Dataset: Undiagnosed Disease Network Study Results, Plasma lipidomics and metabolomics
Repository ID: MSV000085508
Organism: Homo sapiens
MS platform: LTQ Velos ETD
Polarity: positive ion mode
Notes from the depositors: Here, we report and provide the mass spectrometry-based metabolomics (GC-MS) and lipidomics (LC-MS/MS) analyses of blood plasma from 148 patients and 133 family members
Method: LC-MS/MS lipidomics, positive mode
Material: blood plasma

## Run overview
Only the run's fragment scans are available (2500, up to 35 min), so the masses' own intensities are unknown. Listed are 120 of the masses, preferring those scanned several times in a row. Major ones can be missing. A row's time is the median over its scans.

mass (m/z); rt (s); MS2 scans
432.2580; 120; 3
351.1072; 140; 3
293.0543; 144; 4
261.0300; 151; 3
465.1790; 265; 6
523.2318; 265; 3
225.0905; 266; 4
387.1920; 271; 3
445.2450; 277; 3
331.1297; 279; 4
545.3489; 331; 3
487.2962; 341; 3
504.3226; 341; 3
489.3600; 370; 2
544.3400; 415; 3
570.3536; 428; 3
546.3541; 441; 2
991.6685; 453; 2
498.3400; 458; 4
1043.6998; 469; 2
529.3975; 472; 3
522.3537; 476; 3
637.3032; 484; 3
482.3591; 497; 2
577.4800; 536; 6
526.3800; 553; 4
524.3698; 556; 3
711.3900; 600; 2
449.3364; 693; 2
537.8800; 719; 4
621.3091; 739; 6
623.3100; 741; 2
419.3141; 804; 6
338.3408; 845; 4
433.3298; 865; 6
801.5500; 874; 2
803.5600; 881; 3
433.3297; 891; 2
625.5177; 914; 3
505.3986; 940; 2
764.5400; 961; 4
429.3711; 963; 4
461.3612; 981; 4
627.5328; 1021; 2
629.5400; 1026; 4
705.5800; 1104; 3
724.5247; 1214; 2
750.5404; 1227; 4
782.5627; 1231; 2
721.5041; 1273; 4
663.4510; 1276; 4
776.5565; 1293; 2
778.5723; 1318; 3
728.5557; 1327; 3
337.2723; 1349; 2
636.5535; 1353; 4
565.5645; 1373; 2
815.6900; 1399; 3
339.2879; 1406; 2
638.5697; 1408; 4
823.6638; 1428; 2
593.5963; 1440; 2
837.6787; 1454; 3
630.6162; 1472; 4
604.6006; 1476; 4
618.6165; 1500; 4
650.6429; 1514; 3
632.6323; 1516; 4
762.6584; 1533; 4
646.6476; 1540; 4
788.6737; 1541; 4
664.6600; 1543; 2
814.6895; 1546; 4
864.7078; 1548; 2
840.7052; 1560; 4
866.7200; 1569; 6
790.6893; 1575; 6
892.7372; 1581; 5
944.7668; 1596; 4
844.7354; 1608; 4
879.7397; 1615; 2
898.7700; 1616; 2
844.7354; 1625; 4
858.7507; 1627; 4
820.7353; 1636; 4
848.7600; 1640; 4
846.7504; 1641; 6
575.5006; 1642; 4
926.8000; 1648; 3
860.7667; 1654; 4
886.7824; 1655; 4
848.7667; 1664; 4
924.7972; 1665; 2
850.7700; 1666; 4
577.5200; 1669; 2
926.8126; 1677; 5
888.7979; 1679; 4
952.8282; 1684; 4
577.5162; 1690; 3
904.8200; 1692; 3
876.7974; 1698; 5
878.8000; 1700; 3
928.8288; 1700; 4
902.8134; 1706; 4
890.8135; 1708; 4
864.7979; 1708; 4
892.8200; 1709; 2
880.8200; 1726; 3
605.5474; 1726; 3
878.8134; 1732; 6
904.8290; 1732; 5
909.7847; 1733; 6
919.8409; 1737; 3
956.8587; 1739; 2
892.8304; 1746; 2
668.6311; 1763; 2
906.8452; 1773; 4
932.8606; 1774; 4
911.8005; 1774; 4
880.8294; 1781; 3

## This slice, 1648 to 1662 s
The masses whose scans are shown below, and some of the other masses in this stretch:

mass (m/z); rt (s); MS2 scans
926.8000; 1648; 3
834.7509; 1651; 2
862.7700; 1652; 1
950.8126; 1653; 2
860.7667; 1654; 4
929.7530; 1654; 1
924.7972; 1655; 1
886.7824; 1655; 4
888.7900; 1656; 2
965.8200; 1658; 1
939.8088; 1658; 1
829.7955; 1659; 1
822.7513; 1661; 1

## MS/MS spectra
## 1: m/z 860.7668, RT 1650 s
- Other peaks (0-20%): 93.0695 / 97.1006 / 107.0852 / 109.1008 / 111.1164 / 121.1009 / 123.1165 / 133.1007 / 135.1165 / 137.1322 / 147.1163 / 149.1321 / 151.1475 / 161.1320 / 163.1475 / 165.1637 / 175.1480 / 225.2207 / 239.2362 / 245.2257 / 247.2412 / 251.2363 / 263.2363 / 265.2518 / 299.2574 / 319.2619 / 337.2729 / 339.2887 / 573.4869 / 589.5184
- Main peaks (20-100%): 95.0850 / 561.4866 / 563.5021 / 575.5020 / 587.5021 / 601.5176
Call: triacylglycerol; TG 51:3; C54H98O6; [M+NH4]+. Sum composition; the individual chains are not resolved.
Assigned peaks: 93.0695 C7H9+; 95.0850 C7H11+; 97.1006 C7H13+; 109.1008 C8H13+; 111.1164 C8H15+; 121.1009 C9H13+; 123.1165 C9H15+; 135.1165 C10H15+; 137.1322 C10H17+; 149.1321 C11H17+; 163.1475 C12H19+; 225.2207 C15H29O+; 245.2257 C18H29+; 251.2363 C17H31O+; 263.2363 C18H31O+; 265.2518 C18H33O+; 561.4866 C36H65O4+; 563.5021 C36H67O4+; 573.4869 C37H65O4+; 575.5020 C37H67O4+; 587.5021 C38H67O4+; 589.5184 C38H69O4+; 601.5176 C39H69O4+

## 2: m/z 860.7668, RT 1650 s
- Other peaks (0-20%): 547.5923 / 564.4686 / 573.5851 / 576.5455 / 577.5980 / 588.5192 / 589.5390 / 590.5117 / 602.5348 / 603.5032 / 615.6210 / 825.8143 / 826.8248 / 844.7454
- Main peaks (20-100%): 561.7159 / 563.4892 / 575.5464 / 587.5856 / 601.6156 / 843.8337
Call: Tentative composition C54H102NO6+.

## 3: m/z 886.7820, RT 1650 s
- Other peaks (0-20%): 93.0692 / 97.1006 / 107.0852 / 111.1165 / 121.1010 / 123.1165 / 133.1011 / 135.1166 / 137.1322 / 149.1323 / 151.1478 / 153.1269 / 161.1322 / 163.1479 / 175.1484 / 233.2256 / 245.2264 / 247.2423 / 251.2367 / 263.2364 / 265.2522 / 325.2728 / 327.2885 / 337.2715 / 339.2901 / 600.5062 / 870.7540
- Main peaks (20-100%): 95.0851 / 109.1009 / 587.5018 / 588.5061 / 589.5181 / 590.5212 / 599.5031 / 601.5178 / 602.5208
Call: triacylglycerol; TG 53:4; C56H100O6; [M+NH4]+. Only the total of carbons and double bonds is known.
Assigned peaks: 93.0692 C7H9+; 95.0851 C7H11+; 97.1006 C7H13+; 107.0852 C8H11+; 109.1009 C8H13+; 111.1165 C8H15+; 121.1010 C9H13+; 123.1165 C9H15+; 133.1011 C10H13+; 135.1166 C10H15+; 137.1322 C10H17+; 149.1323 C11H17+; 151.1478 C11H19+; 161.1322 C12H17+; 163.1479 C12H19+; 175.1484 C13H19+; 233.2256 C17H29+; 245.2264 C18H29+; 251.2367 C17H31O+; 263.2364 C18H31O+; 265.2522 C18H33O+; 325.2728 C20H37O3+; 337.2715 C21H37O3+; 339.2901 C21H39O3+; 587.5018 C38H67O4+; 589.5181 C38H69O4+; 599.5031 C39H67O4+; 601.5178 C39H69O4+; 870.7540 C55H100NO6+ loss of CH4

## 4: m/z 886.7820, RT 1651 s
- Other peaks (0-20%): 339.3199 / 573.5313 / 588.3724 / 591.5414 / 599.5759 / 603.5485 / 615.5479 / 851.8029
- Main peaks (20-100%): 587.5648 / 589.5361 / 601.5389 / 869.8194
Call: Tentative composition C56H104NO6+.
Assigned peaks: 587.5648 C39H73NO2+•; 589.5361 C35H73O6+; 599.5759 C41H75O2+; 601.5389 C36H73O6+

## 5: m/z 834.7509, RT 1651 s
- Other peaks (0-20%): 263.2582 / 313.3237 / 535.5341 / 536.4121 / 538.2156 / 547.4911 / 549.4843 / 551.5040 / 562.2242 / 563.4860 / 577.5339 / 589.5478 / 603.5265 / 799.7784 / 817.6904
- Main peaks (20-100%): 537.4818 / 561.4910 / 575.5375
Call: Composition C52H100NO6+; not identified further.

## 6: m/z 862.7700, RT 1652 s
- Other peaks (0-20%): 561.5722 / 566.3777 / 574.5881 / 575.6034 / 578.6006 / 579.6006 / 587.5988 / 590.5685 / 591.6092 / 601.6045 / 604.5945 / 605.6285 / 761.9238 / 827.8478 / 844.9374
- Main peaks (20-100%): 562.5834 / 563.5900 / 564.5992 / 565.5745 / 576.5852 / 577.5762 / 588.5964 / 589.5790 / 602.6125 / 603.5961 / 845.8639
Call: Tentative composition C54H102NO6+. The selected precursor is its M+2 isotope peak.

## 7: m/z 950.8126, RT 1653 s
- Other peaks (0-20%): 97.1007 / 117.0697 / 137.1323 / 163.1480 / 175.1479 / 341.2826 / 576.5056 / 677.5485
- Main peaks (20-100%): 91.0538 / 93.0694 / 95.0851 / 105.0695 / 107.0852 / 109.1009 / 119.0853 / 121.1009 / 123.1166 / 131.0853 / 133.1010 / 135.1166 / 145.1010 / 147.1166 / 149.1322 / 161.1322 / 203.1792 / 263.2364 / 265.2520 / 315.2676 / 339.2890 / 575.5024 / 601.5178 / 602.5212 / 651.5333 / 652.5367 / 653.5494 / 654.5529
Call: triacylglycerol; TG 58:7; C61H104O6; [M+NH4]+. Sum composition; the individual chains are not resolved.
Assigned peaks: 91.0538 C7H7+; 93.0694 C7H9+; 95.0851 C7H11+; 97.1007 C7H13+; 105.0695 C8H9+; 107.0852 C8H11+; 109.1009 C8H13+; 117.0697 C9H9+; 119.0853 C9H11+; 121.1009 C9H13+; 123.1166 C9H15+; 131.0853 C10H11+; 133.1010 C10H13+; 135.1166 C10H15+; 137.1323 C10H17+; 145.1010 C11H13+; 147.1166 C11H15+; 149.1322 C11H17+; 161.1322 C12H17+; 163.1480 C12H19+; 175.1479 C13H19+; 203.1792 C15H23+; 263.2364 C18H31O+; 265.2520 C18H33O+; 315.2676 C22H35O+; 339.2890 C21H39O3+; 341.2826 C24H37O+; 575.5024 C37H67O4+; 601.5178 C39H69O4+; 651.5333 C43H71O4+; 653.5494 C43H73O4+; 677.5485 C45H73O4+

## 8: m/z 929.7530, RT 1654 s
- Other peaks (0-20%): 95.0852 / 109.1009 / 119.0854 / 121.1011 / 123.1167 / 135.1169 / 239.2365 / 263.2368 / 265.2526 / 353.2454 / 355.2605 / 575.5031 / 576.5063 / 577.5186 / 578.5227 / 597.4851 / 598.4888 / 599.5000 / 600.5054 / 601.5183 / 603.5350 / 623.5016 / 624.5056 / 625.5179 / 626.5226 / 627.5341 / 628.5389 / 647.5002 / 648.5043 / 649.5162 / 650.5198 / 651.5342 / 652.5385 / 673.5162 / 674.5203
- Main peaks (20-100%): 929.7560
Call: Tentative composition C59H102NaO6+.
Assigned peaks: 95.0852 C7H11+; 109.1009 C8H13+; 119.0854 C9H11+; 121.1011 C9H13+; 123.1167 C9H15+; 135.1169 C10H15+; 239.2365 C16H31O+; 263.2368 C18H31O+; 265.2526 C18H33O+; 355.2605 C22H36NaO2+; 575.5031 C37H67O4+; 577.5186 C37H69O4+; 601.5183 C39H69O4+; 603.5350 C39H71O4+; 627.5341 C41H71O4+; 651.5342 C43H71O4+; 673.5162 C43H70NaO4+; 929.7560 C59H102NaO6+ (precursor)

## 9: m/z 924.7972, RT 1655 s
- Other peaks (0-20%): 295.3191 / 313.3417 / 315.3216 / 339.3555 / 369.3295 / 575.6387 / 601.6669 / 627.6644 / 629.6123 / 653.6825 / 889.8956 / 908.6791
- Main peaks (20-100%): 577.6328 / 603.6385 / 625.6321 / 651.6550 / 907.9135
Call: Composition C59H106NO6+; not identified further. A better scan would help confirm this.

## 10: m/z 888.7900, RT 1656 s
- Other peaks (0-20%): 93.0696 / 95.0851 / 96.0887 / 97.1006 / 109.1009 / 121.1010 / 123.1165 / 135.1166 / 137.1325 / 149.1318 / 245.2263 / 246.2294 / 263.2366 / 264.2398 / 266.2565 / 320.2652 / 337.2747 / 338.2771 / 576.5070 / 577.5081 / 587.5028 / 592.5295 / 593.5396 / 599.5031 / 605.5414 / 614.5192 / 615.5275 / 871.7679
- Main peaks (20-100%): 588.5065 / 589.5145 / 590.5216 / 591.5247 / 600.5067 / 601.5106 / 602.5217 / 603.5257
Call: Tentative composition C56H104NO6+. The selected precursor is its M+2 isotope peak.

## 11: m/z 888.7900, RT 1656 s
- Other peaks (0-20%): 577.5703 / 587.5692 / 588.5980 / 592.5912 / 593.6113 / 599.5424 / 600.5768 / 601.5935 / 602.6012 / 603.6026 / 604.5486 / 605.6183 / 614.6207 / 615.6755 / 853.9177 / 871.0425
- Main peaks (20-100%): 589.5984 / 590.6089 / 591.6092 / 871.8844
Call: Tentative composition C56H104NO6+. The selected precursor is its M+2 isotope peak.

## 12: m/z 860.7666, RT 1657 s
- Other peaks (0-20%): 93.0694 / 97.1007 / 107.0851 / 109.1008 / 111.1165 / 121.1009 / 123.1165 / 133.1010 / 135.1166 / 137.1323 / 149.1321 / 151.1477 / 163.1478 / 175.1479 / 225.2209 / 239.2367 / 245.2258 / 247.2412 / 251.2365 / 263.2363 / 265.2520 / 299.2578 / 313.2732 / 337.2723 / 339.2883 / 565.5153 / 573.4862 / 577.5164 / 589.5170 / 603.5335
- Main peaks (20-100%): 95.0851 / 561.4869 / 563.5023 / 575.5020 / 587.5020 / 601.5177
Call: triacylglycerol; TG 51:3; C54H98O6; [M+NH4]+.
Assigned peaks: 93.0694 C7H9+; 95.0851 C7H11+; 97.1007 C7H13+; 107.0851 C8H11+; 109.1008 C8H13+; 111.1165 C8H15+; 121.1009 C9H13+; 123.1165 C9H15+; 135.1166 C10H15+; 137.1323 C10H17+; 149.1321 C11H17+; 151.1477 C11H19+; 163.1478 C12H19+; 225.2209 C15H29O+; 239.2367 C16H31O+; 245.2258 C18H29+; 247.2412 C18H31+; 251.2365 C17H31O+; 263.2363 C18H31O+; 265.2520 C18H33O+; 313.2732 C19H37O3+; 339.2883 C21H39O3+; 561.4869 C36H65O4+; 563.5023 C36H67O4+; 565.5153 C36H69O4+; 573.4862 C37H65O4+; 575.5020 C37H67O4+; 577.5164 C37H69O4+; 587.5020 C38H67O4+; 589.5170 C38H69O4+; 601.5177 C39H69O4+; 603.5335 C39H71O4+

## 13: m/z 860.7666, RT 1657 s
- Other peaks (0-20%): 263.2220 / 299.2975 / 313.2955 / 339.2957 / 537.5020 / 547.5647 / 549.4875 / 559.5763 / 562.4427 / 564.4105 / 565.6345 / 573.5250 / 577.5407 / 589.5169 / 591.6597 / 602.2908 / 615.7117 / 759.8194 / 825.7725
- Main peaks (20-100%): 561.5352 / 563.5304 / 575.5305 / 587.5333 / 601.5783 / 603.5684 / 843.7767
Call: Tentative composition C54H102NO6+.

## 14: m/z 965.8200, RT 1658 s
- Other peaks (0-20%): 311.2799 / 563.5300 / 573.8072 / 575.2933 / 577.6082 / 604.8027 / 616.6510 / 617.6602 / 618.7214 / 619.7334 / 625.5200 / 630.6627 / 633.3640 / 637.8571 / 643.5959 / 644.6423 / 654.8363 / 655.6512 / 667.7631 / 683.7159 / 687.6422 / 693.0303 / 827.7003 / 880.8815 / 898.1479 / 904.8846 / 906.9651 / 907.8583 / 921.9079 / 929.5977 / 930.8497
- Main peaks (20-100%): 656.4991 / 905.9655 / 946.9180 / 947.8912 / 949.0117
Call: Tentative composition C61H109N2O6+. This ion alone may not settle the call.

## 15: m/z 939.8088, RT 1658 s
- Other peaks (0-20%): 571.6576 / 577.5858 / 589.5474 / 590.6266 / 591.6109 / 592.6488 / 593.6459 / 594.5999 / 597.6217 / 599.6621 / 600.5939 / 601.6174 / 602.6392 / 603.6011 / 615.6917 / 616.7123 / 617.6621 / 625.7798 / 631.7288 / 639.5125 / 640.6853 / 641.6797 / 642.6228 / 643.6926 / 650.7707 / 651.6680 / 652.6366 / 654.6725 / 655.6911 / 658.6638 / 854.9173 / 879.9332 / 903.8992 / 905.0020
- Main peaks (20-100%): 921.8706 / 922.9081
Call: Tentative composition C59H107N2O6+. This ion alone may not settle the call. Much of the strong signal is not assigned to this ion.

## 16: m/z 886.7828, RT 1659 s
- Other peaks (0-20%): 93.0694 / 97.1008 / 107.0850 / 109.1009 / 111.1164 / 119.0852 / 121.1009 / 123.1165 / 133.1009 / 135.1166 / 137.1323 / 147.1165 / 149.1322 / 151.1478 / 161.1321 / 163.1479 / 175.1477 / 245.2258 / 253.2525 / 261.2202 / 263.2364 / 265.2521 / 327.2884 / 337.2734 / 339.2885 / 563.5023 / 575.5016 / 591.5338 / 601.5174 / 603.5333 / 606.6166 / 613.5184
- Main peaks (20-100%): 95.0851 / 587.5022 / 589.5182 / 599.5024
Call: triacylglycerol; TG 53:4; C56H100O6; [M+NH4]+.
Assigned peaks: 93.0694 C7H9+; 95.0851 C7H11+; 97.1008 C7H13+; 107.0850 C8H11+; 109.1009 C8H13+; 121.1009 C9H13+; 123.1165 C9H15+; 133.1009 C10H13+; 135.1166 C10H15+; 137.1323 C10H17+; 149.1322 C11H17+; 161.1321 C12H17+; 163.1479 C12H19+; 245.2258 C18H29+; 253.2525 C17H33O+; 263.2364 C18H31O+; 265.2521 C18H33O+; 563.5023 C36H67O4+; 587.5022 C38H67O4+; 589.5182 C38H69O4+; 591.5338 C38H71O4+; 599.5024 C39H67O4+; 601.5174 C39H69O4+; 613.5184 C40H69O4+

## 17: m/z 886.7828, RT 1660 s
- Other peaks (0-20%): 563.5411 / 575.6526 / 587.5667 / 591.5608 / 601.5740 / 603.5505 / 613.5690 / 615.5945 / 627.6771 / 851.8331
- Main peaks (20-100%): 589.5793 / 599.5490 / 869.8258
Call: Tentative composition C56H104NO6+.

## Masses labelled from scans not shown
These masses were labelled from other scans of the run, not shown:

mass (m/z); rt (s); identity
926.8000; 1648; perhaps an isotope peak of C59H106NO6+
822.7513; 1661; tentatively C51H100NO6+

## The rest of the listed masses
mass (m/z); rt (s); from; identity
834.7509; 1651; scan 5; probably C52H100NO6+
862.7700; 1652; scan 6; perhaps an isotope peak of C54H102NO6+
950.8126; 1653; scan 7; TG 58:7, C61H104O6 [M+NH4]+
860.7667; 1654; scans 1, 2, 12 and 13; TG 51:3, C54H98O6 [M+NH4]+
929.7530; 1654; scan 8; tentatively C59H102NaO6+
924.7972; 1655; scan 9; probably C59H106NO6+
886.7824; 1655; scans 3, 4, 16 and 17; TG 53:4, C56H100O6 [M+NH4]+
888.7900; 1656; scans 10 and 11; perhaps an isotope peak of C56H104NO6+
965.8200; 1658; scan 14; tentatively C61H109N2O6+
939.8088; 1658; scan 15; tentatively C59H107N2O6+ (the spectrum may be mixed)
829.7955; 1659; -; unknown